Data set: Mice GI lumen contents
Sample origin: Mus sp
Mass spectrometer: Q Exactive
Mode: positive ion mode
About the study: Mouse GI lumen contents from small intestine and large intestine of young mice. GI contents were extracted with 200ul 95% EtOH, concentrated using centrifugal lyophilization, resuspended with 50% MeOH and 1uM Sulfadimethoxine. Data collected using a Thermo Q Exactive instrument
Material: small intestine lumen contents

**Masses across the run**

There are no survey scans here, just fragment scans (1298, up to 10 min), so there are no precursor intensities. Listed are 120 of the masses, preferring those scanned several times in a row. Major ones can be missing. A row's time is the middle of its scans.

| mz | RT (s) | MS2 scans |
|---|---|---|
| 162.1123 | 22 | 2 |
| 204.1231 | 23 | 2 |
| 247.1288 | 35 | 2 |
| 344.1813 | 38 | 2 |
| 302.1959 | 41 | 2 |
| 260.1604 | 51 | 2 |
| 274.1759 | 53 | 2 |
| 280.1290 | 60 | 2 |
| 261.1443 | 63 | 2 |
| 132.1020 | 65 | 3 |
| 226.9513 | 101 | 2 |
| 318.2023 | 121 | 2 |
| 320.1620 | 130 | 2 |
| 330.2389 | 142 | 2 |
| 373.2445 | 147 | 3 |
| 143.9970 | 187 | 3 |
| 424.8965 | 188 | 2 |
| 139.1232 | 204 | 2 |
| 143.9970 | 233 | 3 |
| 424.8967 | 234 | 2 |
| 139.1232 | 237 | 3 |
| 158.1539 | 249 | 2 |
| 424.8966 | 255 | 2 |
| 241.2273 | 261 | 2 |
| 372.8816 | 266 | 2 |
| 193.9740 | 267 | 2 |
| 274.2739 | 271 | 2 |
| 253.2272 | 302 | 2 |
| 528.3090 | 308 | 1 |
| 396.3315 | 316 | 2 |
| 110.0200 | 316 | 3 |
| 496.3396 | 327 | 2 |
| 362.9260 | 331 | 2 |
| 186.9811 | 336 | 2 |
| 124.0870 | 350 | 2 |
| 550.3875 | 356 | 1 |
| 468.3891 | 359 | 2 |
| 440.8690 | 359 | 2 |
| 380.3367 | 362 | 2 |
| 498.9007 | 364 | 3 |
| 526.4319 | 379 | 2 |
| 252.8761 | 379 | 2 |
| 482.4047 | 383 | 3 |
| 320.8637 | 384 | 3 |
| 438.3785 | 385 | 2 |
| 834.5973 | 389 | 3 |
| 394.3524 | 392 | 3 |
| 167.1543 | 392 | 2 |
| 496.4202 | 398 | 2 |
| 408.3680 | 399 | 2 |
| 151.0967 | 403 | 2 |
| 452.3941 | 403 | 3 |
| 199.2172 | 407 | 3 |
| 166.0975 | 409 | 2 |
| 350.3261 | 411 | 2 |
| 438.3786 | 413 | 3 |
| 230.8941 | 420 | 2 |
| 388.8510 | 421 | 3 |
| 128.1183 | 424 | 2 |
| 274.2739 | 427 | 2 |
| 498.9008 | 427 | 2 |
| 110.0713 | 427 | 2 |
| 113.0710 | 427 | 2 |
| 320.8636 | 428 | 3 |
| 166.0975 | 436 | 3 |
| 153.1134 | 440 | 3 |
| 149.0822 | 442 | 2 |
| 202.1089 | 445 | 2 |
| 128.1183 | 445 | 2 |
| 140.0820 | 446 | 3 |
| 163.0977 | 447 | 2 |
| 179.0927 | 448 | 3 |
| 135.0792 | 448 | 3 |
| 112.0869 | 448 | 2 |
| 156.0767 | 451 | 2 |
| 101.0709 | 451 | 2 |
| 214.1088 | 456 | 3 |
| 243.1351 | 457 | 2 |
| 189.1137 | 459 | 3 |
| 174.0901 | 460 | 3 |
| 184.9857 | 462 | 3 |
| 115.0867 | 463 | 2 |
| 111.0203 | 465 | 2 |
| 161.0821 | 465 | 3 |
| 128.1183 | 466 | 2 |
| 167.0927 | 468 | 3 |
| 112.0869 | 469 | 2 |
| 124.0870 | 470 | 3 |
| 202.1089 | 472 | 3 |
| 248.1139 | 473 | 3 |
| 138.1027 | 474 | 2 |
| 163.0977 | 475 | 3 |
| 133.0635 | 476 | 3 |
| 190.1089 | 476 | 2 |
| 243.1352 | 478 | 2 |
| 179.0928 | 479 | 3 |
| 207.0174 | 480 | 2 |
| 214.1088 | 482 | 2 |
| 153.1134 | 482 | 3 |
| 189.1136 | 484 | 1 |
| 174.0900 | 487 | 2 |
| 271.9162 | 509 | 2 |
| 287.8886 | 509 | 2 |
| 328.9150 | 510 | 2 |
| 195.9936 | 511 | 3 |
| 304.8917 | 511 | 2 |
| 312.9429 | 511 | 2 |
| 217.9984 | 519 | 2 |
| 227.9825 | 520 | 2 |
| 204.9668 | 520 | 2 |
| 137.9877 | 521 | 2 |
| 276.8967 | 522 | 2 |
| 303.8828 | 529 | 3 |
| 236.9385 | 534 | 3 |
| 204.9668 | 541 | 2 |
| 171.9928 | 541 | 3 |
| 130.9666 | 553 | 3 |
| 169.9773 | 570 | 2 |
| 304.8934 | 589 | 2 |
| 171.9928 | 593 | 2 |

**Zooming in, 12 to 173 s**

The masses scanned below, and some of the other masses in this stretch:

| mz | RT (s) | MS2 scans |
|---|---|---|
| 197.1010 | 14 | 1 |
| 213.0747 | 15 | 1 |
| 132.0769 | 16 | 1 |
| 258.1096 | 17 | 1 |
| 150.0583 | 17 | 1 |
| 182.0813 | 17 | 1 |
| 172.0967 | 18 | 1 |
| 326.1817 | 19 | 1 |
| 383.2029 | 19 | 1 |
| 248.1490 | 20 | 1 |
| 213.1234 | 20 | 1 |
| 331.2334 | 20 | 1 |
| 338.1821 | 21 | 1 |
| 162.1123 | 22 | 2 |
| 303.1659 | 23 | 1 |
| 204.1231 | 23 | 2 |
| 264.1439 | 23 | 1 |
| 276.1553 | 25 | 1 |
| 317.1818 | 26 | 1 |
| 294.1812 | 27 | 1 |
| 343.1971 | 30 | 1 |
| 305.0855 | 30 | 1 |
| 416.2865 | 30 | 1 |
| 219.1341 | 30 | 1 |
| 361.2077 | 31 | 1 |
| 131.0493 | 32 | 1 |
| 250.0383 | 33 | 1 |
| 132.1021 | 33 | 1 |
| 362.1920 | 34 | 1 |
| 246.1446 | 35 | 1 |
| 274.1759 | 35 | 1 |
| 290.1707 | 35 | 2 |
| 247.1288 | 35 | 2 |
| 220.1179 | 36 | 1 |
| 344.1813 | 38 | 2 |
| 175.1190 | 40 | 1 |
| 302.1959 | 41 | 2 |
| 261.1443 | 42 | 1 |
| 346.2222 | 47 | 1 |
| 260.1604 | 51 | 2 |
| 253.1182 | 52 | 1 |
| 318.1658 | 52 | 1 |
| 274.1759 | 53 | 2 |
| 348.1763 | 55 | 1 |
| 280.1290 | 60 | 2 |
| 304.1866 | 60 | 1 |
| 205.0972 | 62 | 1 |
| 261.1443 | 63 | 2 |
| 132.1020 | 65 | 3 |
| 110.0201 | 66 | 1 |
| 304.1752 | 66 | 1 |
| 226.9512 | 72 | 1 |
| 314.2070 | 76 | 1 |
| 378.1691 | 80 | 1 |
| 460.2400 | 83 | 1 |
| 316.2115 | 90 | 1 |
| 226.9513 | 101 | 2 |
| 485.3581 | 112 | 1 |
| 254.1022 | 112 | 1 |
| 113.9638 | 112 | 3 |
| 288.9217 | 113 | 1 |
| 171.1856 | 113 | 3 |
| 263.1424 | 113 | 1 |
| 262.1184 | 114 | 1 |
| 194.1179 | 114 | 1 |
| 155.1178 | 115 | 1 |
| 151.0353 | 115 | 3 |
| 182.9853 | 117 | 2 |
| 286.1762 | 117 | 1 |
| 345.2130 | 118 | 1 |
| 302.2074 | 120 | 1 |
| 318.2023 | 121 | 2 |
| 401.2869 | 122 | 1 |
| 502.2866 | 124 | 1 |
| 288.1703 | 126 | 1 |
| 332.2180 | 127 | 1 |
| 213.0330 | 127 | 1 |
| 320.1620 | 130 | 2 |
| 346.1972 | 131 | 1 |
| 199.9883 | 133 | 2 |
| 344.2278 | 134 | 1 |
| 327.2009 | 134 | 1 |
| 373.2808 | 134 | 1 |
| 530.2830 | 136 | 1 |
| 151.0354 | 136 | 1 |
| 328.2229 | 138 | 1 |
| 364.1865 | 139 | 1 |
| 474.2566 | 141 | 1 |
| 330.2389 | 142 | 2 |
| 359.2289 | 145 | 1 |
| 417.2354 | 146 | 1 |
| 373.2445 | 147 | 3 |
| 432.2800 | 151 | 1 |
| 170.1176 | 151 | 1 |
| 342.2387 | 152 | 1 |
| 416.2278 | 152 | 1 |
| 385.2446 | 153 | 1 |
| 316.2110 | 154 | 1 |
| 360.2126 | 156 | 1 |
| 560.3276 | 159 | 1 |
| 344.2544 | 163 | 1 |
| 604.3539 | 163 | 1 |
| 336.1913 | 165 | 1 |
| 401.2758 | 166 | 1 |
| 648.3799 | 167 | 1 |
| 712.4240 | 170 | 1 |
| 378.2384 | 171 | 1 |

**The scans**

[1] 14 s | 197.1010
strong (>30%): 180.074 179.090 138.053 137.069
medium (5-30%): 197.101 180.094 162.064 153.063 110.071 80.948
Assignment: [M+Na]+ of Arginine (C6H14N4O2); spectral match. N(CCCC(N)C(=O)O)C(=N)N. Class: Organic acids and derivatives > Carboxylic acids and derivatives.
Peaks: 110.071: C5H8N3+; 137.069: C5H10N2NaO+ loss of CH4N2O; 138.053: C5H9NNaO2+ loss of CH5N3; 179.090: C6H12N4NaO+ loss of H2O; 180.074: C6H11N3NaO2+ loss of NH3; 197.101: C6H14N4NaO2+ precursor

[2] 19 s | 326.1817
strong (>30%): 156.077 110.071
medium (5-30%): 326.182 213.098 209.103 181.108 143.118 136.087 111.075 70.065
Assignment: [M+H]+ of C14H23N5O4; a weak lead is CC(N)C(=O)NC(Cc1cnc[nH]1)C(=O)NC(C(=O)O)C(C)C or something close to it. Confidence 0.50. Likely class: Polypeptides.
Peaks: 70.065: C4H8N+; 110.071: C5H8N3+; 136.087: C7H10N3+ loss of C7H14N2O4; 143.118: C7H15N2O+ loss of C7H9N3O3; 156.077: C6H10N3O2+ loss of C8H14N2O2; 181.108: C8H13N4O+ loss of C6H11NO3; 209.103: C9H13N4O2+ loss of C5H11NO2; 213.098: C8H13N4O3+ loss of C6H11NO; 326.182: C14H24N5O4+ precursor

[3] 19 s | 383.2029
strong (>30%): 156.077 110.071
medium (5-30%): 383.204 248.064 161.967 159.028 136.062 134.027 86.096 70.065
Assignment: Tentative formulas, best first: C16H27N6O5+, score 0.23. By mass alone: 156.077 C6H10N3O2+, 136.062 C5H6N5+, 110.071 C5H8N3+, 86.096 C5H12N+, 70.065 C4H8N+.

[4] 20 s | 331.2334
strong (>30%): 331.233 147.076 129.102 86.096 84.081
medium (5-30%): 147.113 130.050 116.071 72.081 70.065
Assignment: [M+H]+ of C15H30N4O4; a weak lead is Lys-Ala-Leu, CC(C)CC(NC(=O)C(C)NC(=O)C(N)CCCCN)C(=O)O or something close to it. Confidence 0.52. Likely class: Polypeptides.
Peaks: 70.065: C4H8N+; 72.081: C4H10N+; 84.081: C5H10N+; 86.096: C5H12N+; 116.071: C5H10NO2+; 129.102: C6H13N2O+; 130.050: C5H8NO3+; 147.076: C5H11N2O3+ loss of C10H20N2O; 147.113: C6H15N2O2+ loss of C9H16N2O2; 331.233: C15H31N4O4+ precursor

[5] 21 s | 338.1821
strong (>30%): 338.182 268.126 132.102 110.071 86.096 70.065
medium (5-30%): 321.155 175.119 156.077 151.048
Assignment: Best ion formula, uncertain: C15H24N5O4+. Confidence 0.75.
Peaks: 70.065: C4H8N+; 86.096: C5H12N+; 110.071: C5H8N3+; 132.102: C6H14NO2+; 156.077: C6H10N3O2+ loss of C9H14N2O2; 175.119: C6H15N4O2+ loss of C9H9NO2; 321.155: C15H21N4O4+ loss of NH3; 338.182: C15H24N5O4+ precursor

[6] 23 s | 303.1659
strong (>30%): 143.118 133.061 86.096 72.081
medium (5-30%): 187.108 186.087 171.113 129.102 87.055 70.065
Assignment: Likely formula C12H22N4O5 ([M+H]+, ion C12H23N4O5+). Confidence 0.96. Likely class: Polypeptides.
Peaks: 70.065: C4H8N+; 72.081: C4H10N+; 86.096: C5H12N+; 87.055: C3H7N2O+; 129.102: C6H13N2O+ loss of C6H10N2O4; 133.061: C4H9N2O3+ loss of C8H14N2O2; 143.118: C7H15N2O+ loss of C5H8N2O4; 171.113: C8H15N2O2+ loss of C4H8N2O3; 186.087: C7H12N3O3+ loss of C5H11NO2; 187.108: C8H15N2O3+ loss of C4H8N2O2

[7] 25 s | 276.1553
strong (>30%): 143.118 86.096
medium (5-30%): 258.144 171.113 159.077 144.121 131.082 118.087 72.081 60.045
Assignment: Likely formula C11H21N3O5 ([M+H]+, ion C11H22N3O5+). Confidence 0.98. Likely class: Polypeptides.
Possible structures for C11H21N3O5 [M+H]+ (probability): Gly-Leu-Ser, CC(C)CC(NC(=O)CN)C(=O)NC(CO)C(=O)O: 0.15; none of these: 0.85
Peaks: 60.045: C2H6NO+; 72.081: C4H10N+; 86.096: C5H12N+ loss of C6H10N2O5; 118.087: C5H12NO2+ loss of C6H10N2O3; 131.082: C5H11N2O2+ loss of C6H11NO3; 143.118: C7H15N2O+ loss of C4H7NO4; 159.077: C6H11N2O3+ loss of C5H11NO2; 171.113: C8H15N2O2+ loss of C3H7NO3; 258.144: C11H20N3O4+ loss of H2O

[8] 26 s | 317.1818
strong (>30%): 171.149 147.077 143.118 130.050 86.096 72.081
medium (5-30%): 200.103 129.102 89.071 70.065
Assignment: Likely formula C13H24N4O5 ([M+H]+, ion C13H25N4O5+). Confidence 0.95.
Peaks: 70.065: C4H8N+; 72.081: C4H10N+; 86.096: C5H12N+; 89.071: C3H9N2O+; 129.102: C6H13N2O+ loss of C7H12N2O4; 130.050: C5H8NO3+ loss of C8H17N3O2; 143.118: C7H15N2O+ loss of C6H10N2O4; 147.077: C5H11N2O3+ loss of C8H14N2O2; 171.149: C9H19N2O+ loss of C4H6N2O4; 200.103: C8H14N3O3+ loss of C5H11NO2

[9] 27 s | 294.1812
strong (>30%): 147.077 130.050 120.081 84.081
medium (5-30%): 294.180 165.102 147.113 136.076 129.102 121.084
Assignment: Likely formula C15H23N3O3 ([M+H]+, ion C15H24N3O3+). Confidence 0.92. Likely class: Carboxylic acids and derivatives.
Possible structures for C15H23N3O3 [M+H]+ (probability): phenylalanyllysine, NCCCCC(NC(=O)C(N)Cc1ccccc1)C(=O)O: 0.39; Lysylphenylalanine, NCCCCC(N)C(=O)NC(Cc1ccccc1)C(=O)O: 0.25; NC(CCCCNC(=O)C(N)Cc1ccccc1)C(=O)O: 0.03; none of these: 0.33
Peaks: 84.081: C5H10N+; 120.081: C8H10N+ loss of C7H14N2O3; 129.102: C6H13N2O+ loss of C9H11NO2; 130.050: C5H8NO3+ loss of C10H16N2; 136.076: C8H10NO+ loss of C7H14N2O2; 147.077: C5H11N2O3+ loss of C10H13N; 147.113: C6H15N2O2+ loss of C9H9NO; 165.102: C9H13N2O+ loss of C6H11NO2; 294.180: C15H24N3O3+ precursor

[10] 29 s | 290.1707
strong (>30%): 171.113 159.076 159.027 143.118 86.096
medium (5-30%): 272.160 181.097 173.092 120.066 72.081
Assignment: Likely formula C12H23N3O5 ([M+H]+, ion C12H24N3O5+). Confidence 1.00.
Possible structures for C12H23N3O5 [M+H]+ (probability): Leu-Gly-Thr, CC(C)CC(N)C(=O)NCC(=O)NC(C(=O)O)C(C)O: 0.08; Gly-Ile-Thr, CCC(C)C(NC(=O)CN)C(=O)NC(C(=O)O)C(C)O: 0.06; none of these: 0.86
Peaks: 72.081: C4H10N+; 86.096: C5H12N+; 120.066: C4H10NO3+ loss of C8H14N2O2; 143.118: C7H15N2O+ loss of C5H9NO4; 159.027: C4H5N3O4+•; 159.076: C6H11N2O3+ loss of C6H13NO2; 171.113: C8H15N2O2+ loss of C4H9NO3; 173.092: C7H13N2O3+ loss of C5H11NO2; 181.097: C9H13N2O2+; 272.160: C12H22N3O4+ loss of H2O

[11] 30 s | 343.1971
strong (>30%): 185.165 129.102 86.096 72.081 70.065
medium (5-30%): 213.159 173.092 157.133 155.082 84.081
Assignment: Likely formula C15H26N4O5 ([M+H]+, ion C15H27N4O5+). Confidence 0.94.
Peaks: 70.065: C4H8N+; 72.081: C4H10N+; 84.081: C5H10N+; 86.096: C5H12N+; 129.102: C6H13N2O+; 155.082: C7H11N2O2+ loss of C8H16N2O3; 157.133: C8H17N2O+ loss of C7H10N2O4; 173.092: C7H13N2O3+ loss of C8H14N2O2; 185.165: C10H21N2O+ loss of C5H6N2O4; 213.159: C11H21N2O2+ loss of C4H6N2O3

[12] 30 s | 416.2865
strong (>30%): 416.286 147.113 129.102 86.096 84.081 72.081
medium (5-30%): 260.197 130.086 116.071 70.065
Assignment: Likely formula C19H37N5O5 ([M+H]+, ion C19H38N5O5+). Confidence 0.97. Likely class: Polypeptides.
Peaks: 70.065: C4H8N+; 72.081: C4H10N+; 84.081: C5H10N+; 86.096: C5H12N+; 116.071: C5H10NO2+; 129.102: C6H13N2O+; 130.086: C6H12NO2+; 147.113: C6H15N2O2+; 260.197: C12H26N3O3+ loss of C7H12N2O2; 416.286: C19H38N5O5+ precursor

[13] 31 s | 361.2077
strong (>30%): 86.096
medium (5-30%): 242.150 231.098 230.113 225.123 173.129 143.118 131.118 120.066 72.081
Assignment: [M+H]+ of C15H28N4O6; a weak lead is Leu-Gln-Thr, CC(C)CC(N)C(=O)NC(CCC(N)=O)C(=O)NC(C(=O)O)C(C)O or something close to it. Confidence 0.52.
Possible structures for C15H28N4O6 [M+H]+ (probability): Leu-Gln-Thr, CC(C)CC(N)C(=O)NC(CCC(N)=O)C(=O)NC(C(=O)O)C(C)O: 0.33; Leu-Thr-Gln, CC(C)CC(N)C(=O)NC(C(=O)NC(CCC(N)=O)C(=O)O)C(C)O: 0.05; Ile-Gln-Thr, CCC(C)C(N)C(=O)NC(CCC(N)=O)C(=O)NC(C(=O)O)C(C)O: 0.05; none of these: 0.57
Peaks: 72.081: C4H10N+; 86.096: C5H12N+; 120.066: C4H10NO3+; 131.118: C6H15N2O+; 143.118: C7H15N2O+; 173.129: C8H17N2O2+ loss of C7H12N2O4; 225.123: C11H17N2O3+ loss of C4H12N2O3; 230.113: C9H16N3O4+ loss of C6H13NO2; 231.098: C9H15N2O5+ loss of C6H14N2O; 242.150: C11H20N3O3+ loss of C4H9NO3

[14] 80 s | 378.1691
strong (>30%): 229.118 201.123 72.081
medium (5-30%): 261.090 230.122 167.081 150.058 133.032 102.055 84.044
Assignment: [M+H]+ of C15H27N3O6S; a weak lead is Val-Glu-Met, CSCCC(NC(=O)C(CCC(=O)O)NC(=O)C(N)C(C)C)C(=O)O or something close to it. Confidence 0.65.
Peaks: 72.081: C4H10N+; 84.044: C4H6NO+; 102.055: C4H8NO2+; 133.032: C5H9O2S+; 150.058: C5H12NO2S+; 167.081: C8H11N2O2+; 201.123: C9H17N2O3+ loss of C6H11NO3S; 229.118: C10H17N2O4+ loss of C5H11NO2S; 261.090: C10H17N2O4S+ loss of C5H11NO2

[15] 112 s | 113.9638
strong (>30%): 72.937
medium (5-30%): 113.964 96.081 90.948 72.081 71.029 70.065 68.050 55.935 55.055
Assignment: Probably not a sample metabolite as such: iron adduct ion, FeC2H4NO+. Confidence 0.97.

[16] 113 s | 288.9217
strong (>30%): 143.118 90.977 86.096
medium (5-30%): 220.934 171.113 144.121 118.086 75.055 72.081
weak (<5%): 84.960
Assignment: Likely inorganic or metal-containing ion. A better scan would help confirm this. Confidence 0.78.

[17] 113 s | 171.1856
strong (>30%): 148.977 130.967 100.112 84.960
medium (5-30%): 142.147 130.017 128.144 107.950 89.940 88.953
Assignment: Likely formula C10H22N2 ([M+H]+, ion C10H23N2+). Much of the strong signal is not assigned to this ion.

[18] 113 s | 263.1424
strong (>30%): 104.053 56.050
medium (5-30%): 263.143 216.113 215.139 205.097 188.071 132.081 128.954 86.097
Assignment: Likely formula C11H22N2O3S ([M+H]+, ion C11H23N2O3S+). Confidence 0.95. Likely class: Carboxylic acids and derivatives.
Peaks: 56.050: C3H6N+; 86.097: C5H12N+ loss of C6H11NO3S; 104.053: C4H10NS+ loss of C7H13NO3; 132.081: C9H10N+; 215.139: C10H19N2O3+ loss of CH4S; 263.143: C11H23N2O3S+ precursor

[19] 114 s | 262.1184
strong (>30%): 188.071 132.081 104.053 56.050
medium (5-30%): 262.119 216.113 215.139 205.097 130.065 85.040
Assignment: Ion formula C13H16N3O3+; adduct and structure open. Confidence 0.99. Likely class: Carboxylic acids and derivatives.
Peaks: 56.050: C3H6N+; 85.040: C3H5N2O+ loss of C10H11NO2; 130.065: C9H8N+ loss of C4H8N2O3; 132.081: C9H10N+ loss of C4H6N2O3; 188.071: C11H10NO2+ loss of C2H6N2O; 205.097: C11H13N2O2+ loss of C2H3NO; 216.113: C12H14N3O+ loss of CH2O2; 262.119: C13H16N3O3+ precursor

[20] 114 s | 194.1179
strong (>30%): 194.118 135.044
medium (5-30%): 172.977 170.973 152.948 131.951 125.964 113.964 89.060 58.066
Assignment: Best ion formula, uncertain: C11H16NO2+.

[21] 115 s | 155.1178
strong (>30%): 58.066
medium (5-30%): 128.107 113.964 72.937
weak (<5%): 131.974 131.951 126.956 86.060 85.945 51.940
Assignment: Likely formula C8H14N2O ([M+H]+, ion C8H15N2O+). Confidence 0.80.
Possible structures for C8H14N2O [M+H]+ (probability): N-(2-cyanopropan-2-yl)-2-methylpropanamide, CC(C)C(=O)NC(C)(C)C#N: 0.09; N-(1-cyanopropyl)butanamide, CCCC(=O)NC(C#N)CC: 0.07; N-(1-cyanopropyl)-2-methylpropanamide, CCC(C#N)NC(=O)C(C)C: 0.06; none of these: 0.78
Peaks: 58.066: C3H8N+ loss of C5H7NO; 128.107: C7H14NO+ loss of HCN

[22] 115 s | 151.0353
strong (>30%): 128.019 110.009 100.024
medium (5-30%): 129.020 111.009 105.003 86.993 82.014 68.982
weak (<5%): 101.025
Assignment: Probably not a sample metabolite as such: magnesium adduct ion, MgC5H7N2O2+. Confidence 0.79.

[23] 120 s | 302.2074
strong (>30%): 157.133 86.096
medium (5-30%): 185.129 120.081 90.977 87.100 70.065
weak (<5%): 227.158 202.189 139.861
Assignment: [M+H]+ of C14H27N3O4; a weak lead is Ala-Ile-Val, CCC(C)C(NC(=O)C(C)N)C(=O)NC(C(=O)O)C(C)C or something close to it. Confidence 0.56.
Peaks: 70.065: C4H8N+; 86.096: C5H12N+; 120.081: C8H10N+; 157.133: C8H17N2O+ loss of C6H11NO3; 185.129: C9H17N2O2+ loss of C5H11NO2

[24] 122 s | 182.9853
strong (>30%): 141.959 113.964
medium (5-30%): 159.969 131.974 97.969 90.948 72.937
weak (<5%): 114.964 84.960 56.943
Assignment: Likely inorganic or metal-containing ion. Confidence 0.80.

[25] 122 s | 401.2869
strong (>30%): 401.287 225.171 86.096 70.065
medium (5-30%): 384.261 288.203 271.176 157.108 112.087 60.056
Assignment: Likely formula C18H36N6O4 ([M+H]+, ion C18H37N6O4+). Confidence 0.96. Likely class: Polypeptides.
Possible structures for C18H36N6O4 [M+H]+ (probability): Arg-Ile-Ile, CCC(C)C(NC(=O)C(NC(=O)C(N)CCCN=C(N)N)C(C)CC)C(=O)O: 0.08; Arg-Ile-Leu, CCC(C)C(NC(=O)C(N)CCCN=C(N)N)C(=O)NC(CC(C)C)C(=O)O: 0.04; Arg-Leu-Ile, CCC(C)C(NC(=O)C(CC(C)C)NC(=O)C(N)CCCN=C(N)N)C(=O)O: 0.04; none of these: 0.84
Peaks: 70.065: C4H8N+; 86.096: C5H12N+; 112.087: C5H10N3+; 157.108: C6H13N4O+; 225.171: C11H21N4O+ loss of C7H16N2O3; 271.176: C12H23N4O3+ loss of C6H14N2O; 288.203: C12H26N5O3+ loss of C6H11NO; 384.261: C18H34N5O4+ loss of NH3; 401.287: C18H37N6O4+ precursor

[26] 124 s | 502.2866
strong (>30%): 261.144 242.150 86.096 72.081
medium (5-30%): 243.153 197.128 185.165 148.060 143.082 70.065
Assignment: Best ion formula, uncertain: C22H40N5O8+. Confidence 0.66.
Peaks: 70.065: C4H8N+; 72.081: C4H10N+; 86.096: C5H12N+; 143.082: C6H11N2O2+; 148.060: C5H10NO4+; 185.165: C10H21N2O+; 197.128: C10H17N2O2+; 242.150: C11H20N3O3+; 261.144: C11H21N2O5+

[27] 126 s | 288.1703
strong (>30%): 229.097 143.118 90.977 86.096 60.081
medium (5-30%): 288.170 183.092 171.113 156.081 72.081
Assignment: Best ion formula, uncertain: C16H22N3O2+. Another ion of the same compound would help confirm this. Confidence 0.54.
Peaks: 60.081: C3H10N+; 72.081: C4H10N+; 86.096: C5H12N+; 143.118: C7H15N2O+ loss of C9H7NO; 156.081: C11H10N+ loss of C5H12N2O2; 171.113: C8H15N2O2+ loss of C8H7N; 183.092: C12H11N2+ loss of C4H11NO2; 229.097: C13H13N2O2+ loss of C3H9N; 288.170: C16H22N3O2+ precursor

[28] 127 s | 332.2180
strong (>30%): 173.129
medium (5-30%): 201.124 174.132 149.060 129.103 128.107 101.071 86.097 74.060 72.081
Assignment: Likely formula C15H29N3O5 ([M+H]+, ion C15H30N3O5+). Confidence 0.98. Likely class: Carboxylic acids and derivatives.
Possible structures for C15H29N3O5 [M+H]+ (probability): Thr-Val-Leu, CC(C)CC(NC(=O)C(NC(=O)C(N)C(C)O)C(C)C)C(=O)O: 0.21; Thr-Val-Ile, CCC(C)C(NC(=O)C(NC(=O)C(N)C(C)O)C(C)C)C(=O)O: 0.09; none of these: 0.70
Peaks: 72.081: C4H10N+; 74.060: C3H8NO+; 86.097: C5H12N+; 101.071: C4H9N2O+; 128.107: C7H14NO+; 129.103: C6H13N2O+; 149.060: C9H9O2+; 173.129: C8H17N2O2+ loss of C7H13NO3; 201.124: C9H17N2O3+ loss of C6H13NO2

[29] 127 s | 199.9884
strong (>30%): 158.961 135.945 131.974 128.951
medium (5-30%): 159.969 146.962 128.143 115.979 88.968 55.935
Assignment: Likely inorganic or metal-containing ion. Confidence 0.80.

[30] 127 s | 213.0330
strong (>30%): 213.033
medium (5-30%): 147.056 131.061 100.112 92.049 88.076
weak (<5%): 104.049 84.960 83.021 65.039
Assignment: Likely formula C8H8N2O3S ([M+H]+, ion C8H9N2O3S+). A better scan would help confirm this. Confidence 0.82.
Possible structures for C8H8N2O3S [M+H]+ (probability): 1-methylbenzimidazole-2-sulfonic acid, Cn1c(S(=O)(=O)O)nc2ccccc21: 0.44; 1H-benzimidazol-2-ylmethanesulfonic acid, O=S(=O)(O)Cc1nc2ccccc2[nH]1: 0.03; none of these: 0.53
Peaks: 65.039: C5H5+ loss of C3H4N2O3S; 92.049: C6H6N+ loss of C2H3NO3S; 104.049: C7H6N+ loss of CH3NO3S; 131.061: C8H7N2+ loss of H2O3S; 147.056: C8H7N2O+ loss of H2O2S; 213.033: C8H9N2O3S+ precursor

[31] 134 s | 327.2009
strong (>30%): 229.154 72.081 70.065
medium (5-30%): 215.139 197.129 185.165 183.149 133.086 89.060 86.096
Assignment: By mass alone: 133.086 C6H13O3+, 89.060 C4H9O2+, 86.096 C5H12N+, 72.081 C4H10N+, 70.065 C4H8N+.

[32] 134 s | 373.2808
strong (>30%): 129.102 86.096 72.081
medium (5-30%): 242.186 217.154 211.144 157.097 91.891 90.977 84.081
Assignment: Likely formula C18H36N4O4 ([M+H]+, ion C18H37N4O4+). Confidence 0.90.
Peaks: 72.081: C4H10N+; 84.081: C5H10N+; 86.096: C5H12N+; 129.102: C6H13N2O+; 157.097: C7H13N2O2+; 211.144: C11H19N2O2+ loss of C7H18N2O2; 217.154: C10H21N2O3+ loss of C8H16N2O; 242.186: C12H24N3O2+ loss of C6H13NO2

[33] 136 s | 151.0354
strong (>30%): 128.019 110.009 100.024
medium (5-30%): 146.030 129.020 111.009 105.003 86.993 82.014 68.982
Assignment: Probably not a sample metabolite as such: magnesium adduct ion, MgC5H7N2O2+. Confidence 0.79.

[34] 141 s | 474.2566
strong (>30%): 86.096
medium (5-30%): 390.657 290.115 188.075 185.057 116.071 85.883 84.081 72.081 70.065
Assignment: Best ion formula, uncertain: C20H36N5O8+. A better scan would help confirm this. Confidence 0.70.
Peaks: 70.065: C4H8N+; 72.081: C4H10N+; 84.081: C5H10N+; 86.096: C5H12N+; 116.071: C5H10NO2+; 185.057: C7H9N2O4+

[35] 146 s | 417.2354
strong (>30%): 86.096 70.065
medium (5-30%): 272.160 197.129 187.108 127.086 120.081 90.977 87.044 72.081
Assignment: Likely formula C18H32N4O7 ([M+H]+, ion C18H33N4O7+). A better scan would help confirm this. Confidence 0.87.
Peaks: 70.065: C4H8N+; 72.081: C4H10N+; 86.096: C5H12N+; 87.044: C4H7O2+; 120.081: C8H10N+; 127.086: C6H11N2O+; 187.108: C8H15N2O3+; 197.129: C10H17N2O2+; 272.160: C12H22N3O4+ loss of C6H11NO3

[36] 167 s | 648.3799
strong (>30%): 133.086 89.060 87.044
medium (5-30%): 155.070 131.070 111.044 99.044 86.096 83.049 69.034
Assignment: Likely formula C28H54O15 ([M+NH4]+, ion C28H58NO15+). Confidence 0.83.
Possible structures for C28H54O15 [M+NH4]+ (probability): O=C(O)CCCCC(=O)OCCOCCOCCOCCOCCOCCOCCOCCOCCOCCOCCO: 0.20; OCCOCCOCCOCCOCCOCCOC1COC2C(OCCOCCOCCOCCOCCO)COC12 (in silico): 0.05; none of these: 0.75
Peaks: 69.034: C4H5O+; 83.049: C5H7O+; 87.044: C4H7O2+; 89.060: C4H9O2+; 99.044: C5H7O2+; 111.044: C6H7O2+; 131.070: C6H11O3+; 133.086: C6H13O3+; 155.070: C8H11O3+

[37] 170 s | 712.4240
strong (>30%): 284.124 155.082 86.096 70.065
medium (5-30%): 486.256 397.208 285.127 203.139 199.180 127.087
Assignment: Likely formula C33H57N7O10 ([M+H]+, ion C33H58N7O10+). Confidence 0.85.
Peaks: 70.065: C4H8N+; 86.096: C5H12N+; 127.087: C6H11N2O+; 155.082: C7H11N2O2+; 199.180: C11H23N2O+; 203.139: C9H19N2O3+; 284.124: C12H18N3O5+; 486.256: C21H36N5O8+

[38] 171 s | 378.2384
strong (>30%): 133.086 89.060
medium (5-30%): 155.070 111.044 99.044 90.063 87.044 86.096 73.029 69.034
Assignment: [M+H]+ of C20H31N3O4; a weak lead is Leu-Val-Phe, CC(C)CC(N)C(=O)NC(C(=O)NC(Cc1ccccc1)C(=O)O)C(C)C or something close to it. Confidence 0.50.
Peaks: 69.034: C4H5O+; 73.029: C3H5O2+; 86.096: C5H12N+; 87.044: C4H7O2+; 99.044: C5H7O2+; 111.044: C6H7O2+; 155.070: C8H11O3+

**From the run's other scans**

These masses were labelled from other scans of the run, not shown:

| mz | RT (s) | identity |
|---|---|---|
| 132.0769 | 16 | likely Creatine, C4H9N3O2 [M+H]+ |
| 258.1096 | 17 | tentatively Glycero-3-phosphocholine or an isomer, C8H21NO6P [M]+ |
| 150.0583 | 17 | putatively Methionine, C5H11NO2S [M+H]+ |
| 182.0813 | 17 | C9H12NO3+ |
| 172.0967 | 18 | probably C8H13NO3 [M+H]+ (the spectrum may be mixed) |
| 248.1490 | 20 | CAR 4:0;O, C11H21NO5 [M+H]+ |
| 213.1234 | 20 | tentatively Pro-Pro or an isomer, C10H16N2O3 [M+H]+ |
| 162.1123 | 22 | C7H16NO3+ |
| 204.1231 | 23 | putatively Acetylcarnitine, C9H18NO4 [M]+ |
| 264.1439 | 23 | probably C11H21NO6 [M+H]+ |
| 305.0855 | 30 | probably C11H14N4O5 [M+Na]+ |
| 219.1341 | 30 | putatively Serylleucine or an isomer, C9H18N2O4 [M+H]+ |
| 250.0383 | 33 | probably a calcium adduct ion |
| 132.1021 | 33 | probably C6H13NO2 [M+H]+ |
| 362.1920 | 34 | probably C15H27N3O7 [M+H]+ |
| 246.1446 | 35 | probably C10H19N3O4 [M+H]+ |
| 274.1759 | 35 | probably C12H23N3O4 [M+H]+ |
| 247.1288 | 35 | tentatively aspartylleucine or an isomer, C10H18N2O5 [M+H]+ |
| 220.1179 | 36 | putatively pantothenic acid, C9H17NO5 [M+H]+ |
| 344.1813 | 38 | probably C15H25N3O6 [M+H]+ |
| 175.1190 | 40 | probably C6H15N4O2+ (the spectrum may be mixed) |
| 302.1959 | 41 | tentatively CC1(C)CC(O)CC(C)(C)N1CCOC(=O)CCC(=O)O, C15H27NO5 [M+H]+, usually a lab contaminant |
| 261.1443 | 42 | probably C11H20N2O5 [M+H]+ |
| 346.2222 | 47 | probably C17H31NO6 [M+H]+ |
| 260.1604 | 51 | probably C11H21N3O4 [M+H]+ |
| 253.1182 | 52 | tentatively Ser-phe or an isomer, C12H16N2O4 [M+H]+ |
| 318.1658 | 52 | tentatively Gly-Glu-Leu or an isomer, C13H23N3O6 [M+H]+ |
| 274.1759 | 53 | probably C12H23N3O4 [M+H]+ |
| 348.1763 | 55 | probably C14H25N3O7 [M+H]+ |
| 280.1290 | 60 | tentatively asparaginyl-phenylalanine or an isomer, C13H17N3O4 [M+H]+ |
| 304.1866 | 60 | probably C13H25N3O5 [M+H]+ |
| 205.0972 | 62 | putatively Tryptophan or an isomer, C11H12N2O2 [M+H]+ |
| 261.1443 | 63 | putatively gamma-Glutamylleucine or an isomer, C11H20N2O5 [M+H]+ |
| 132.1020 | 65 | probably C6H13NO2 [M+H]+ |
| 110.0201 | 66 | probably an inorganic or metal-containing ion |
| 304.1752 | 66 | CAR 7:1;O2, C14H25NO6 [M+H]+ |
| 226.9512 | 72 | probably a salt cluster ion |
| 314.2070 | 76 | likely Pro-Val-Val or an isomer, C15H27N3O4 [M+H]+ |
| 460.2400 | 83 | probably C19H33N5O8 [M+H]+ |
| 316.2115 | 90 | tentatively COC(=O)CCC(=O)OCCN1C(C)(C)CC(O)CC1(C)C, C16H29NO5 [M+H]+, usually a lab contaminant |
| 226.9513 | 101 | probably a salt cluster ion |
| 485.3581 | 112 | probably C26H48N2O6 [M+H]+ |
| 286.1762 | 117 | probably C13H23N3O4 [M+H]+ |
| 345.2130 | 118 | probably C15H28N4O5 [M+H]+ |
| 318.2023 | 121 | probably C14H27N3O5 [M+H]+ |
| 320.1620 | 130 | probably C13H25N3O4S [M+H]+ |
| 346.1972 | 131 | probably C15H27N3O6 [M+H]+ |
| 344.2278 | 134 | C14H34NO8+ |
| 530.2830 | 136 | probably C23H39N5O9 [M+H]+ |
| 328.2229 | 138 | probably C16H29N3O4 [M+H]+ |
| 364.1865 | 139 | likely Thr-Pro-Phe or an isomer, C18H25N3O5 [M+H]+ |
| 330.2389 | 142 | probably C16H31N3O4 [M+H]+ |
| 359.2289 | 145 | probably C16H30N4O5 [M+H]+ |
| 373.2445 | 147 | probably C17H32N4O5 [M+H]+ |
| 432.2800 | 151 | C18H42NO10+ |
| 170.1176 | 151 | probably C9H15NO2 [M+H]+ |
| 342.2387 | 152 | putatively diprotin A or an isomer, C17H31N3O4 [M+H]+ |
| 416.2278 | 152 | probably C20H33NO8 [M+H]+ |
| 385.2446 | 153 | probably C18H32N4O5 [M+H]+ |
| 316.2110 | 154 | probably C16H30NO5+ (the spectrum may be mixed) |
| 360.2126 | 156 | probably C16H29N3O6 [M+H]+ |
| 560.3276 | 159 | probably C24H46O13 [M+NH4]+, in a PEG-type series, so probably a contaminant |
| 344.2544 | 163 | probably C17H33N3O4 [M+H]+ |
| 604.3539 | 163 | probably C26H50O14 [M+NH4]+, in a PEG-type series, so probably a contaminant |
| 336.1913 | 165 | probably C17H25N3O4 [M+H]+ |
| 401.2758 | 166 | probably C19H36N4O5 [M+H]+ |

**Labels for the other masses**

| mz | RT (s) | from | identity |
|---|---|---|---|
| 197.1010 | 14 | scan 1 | putatively Arginine, C6H14N4O2 [M+Na]+ |
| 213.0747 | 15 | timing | probably [M+K]+ of the molecule that gives 197.1010 (putatively Arginine) |
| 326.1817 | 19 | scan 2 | tentatively CC(N)C(=O)NC(Cc1cnc[nH]1)C(=O)NC(C(=O)O)C(C)C or an isomer, C14H23N5O4 [M+H]+ |
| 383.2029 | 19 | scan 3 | unknown |
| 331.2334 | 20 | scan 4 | tentatively Lys-Ala-Leu or an isomer, C15H30N4O4 [M+H]+ |
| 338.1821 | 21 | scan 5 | tentatively C15H24N5O4+ |
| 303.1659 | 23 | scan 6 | probably C12H22N4O5 [M+H]+ |
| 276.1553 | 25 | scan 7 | probably C11H21N3O5 [M+H]+ |
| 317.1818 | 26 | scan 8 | probably C13H24N4O5 [M+H]+ |
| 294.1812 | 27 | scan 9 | probably C15H23N3O3 [M+H]+ |
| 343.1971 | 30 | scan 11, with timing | probably [M+H-H2O]+ of the molecule that gives 361.2077 (tentatively Leu-Gln-Thr or an isomer) |
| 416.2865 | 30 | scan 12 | probably C19H37N5O5 [M+H]+ |
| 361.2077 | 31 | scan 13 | tentatively Leu-Gln-Thr or an isomer, C15H28N4O6 [M+H]+ |
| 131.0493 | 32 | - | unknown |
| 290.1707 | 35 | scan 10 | probably C12H23N3O5 [M+H]+ |
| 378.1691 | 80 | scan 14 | tentatively Val-Glu-Met or an isomer, C15H27N3O6S [M+H]+ |
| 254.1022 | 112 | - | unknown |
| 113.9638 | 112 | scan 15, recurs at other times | probably an iron adduct ion (perhaps background, or a peak's tail) |
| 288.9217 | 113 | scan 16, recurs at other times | probably an inorganic or metal-containing ion (perhaps background, or a peak's tail) |
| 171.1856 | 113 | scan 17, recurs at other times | probably C10H22N2 [M+H]+ (the spectrum may be mixed) (perhaps background, or a peak's tail) |
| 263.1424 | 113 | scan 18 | probably C11H22N2O3S [M+H]+ |
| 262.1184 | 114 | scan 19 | C13H16N3O3+ |
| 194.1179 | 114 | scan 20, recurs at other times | tentatively C11H16NO2+ (perhaps background, or a peak's tail) |
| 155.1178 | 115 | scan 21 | probably C8H14N2O [M+H]+ |
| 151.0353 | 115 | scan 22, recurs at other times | probably a magnesium adduct ion (perhaps background, or a peak's tail) |
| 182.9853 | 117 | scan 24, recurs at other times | probably an inorganic or metal-containing ion (perhaps background, or a peak's tail) |
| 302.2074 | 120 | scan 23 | tentatively Ala-Ile-Val or an isomer, C14H27N3O4 [M+H]+ |
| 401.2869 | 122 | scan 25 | probably C18H36N6O4 [M+H]+ |
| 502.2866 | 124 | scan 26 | tentatively C22H40N5O8+ |
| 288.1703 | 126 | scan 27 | tentatively C16H22N3O2+ |
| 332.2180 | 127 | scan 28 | probably C15H29N3O5 [M+H]+ |
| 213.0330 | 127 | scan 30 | probably C8H8N2O3S [M+H]+ |
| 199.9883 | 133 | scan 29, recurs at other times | probably an inorganic or metal-containing ion (perhaps background, or a peak's tail) |
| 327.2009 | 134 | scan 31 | unknown |
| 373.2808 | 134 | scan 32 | probably C18H36N4O4 [M+H]+ |
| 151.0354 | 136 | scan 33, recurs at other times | probably a magnesium adduct ion (perhaps background, or a peak's tail) |
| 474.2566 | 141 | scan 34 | tentatively C20H36N5O8+ |
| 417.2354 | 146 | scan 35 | probably C18H32N4O7 [M+H]+ |
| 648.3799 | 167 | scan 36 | probably C28H54O15 [M+NH4]+, in a PEG-type series, so probably a contaminant |
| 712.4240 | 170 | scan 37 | probably C33H57N7O10 [M+H]+ |
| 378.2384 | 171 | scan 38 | tentatively Leu-Val-Phe or an isomer, C20H31N3O4 [M+H]+ |

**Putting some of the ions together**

- At 14 s, 2 masses probably come from one molecule, putatively Arginine (C6H14N4O2): 197.1010 [M+Na]+ and 213.0747 [M+K]+.
- At 31 s, 2 masses probably come from one molecule, tentatively Leu-Gln-Thr or an isomer (C15H28N4O6): 361.2077 [M+H]+ and 343.1971 [M+H-H2O]+.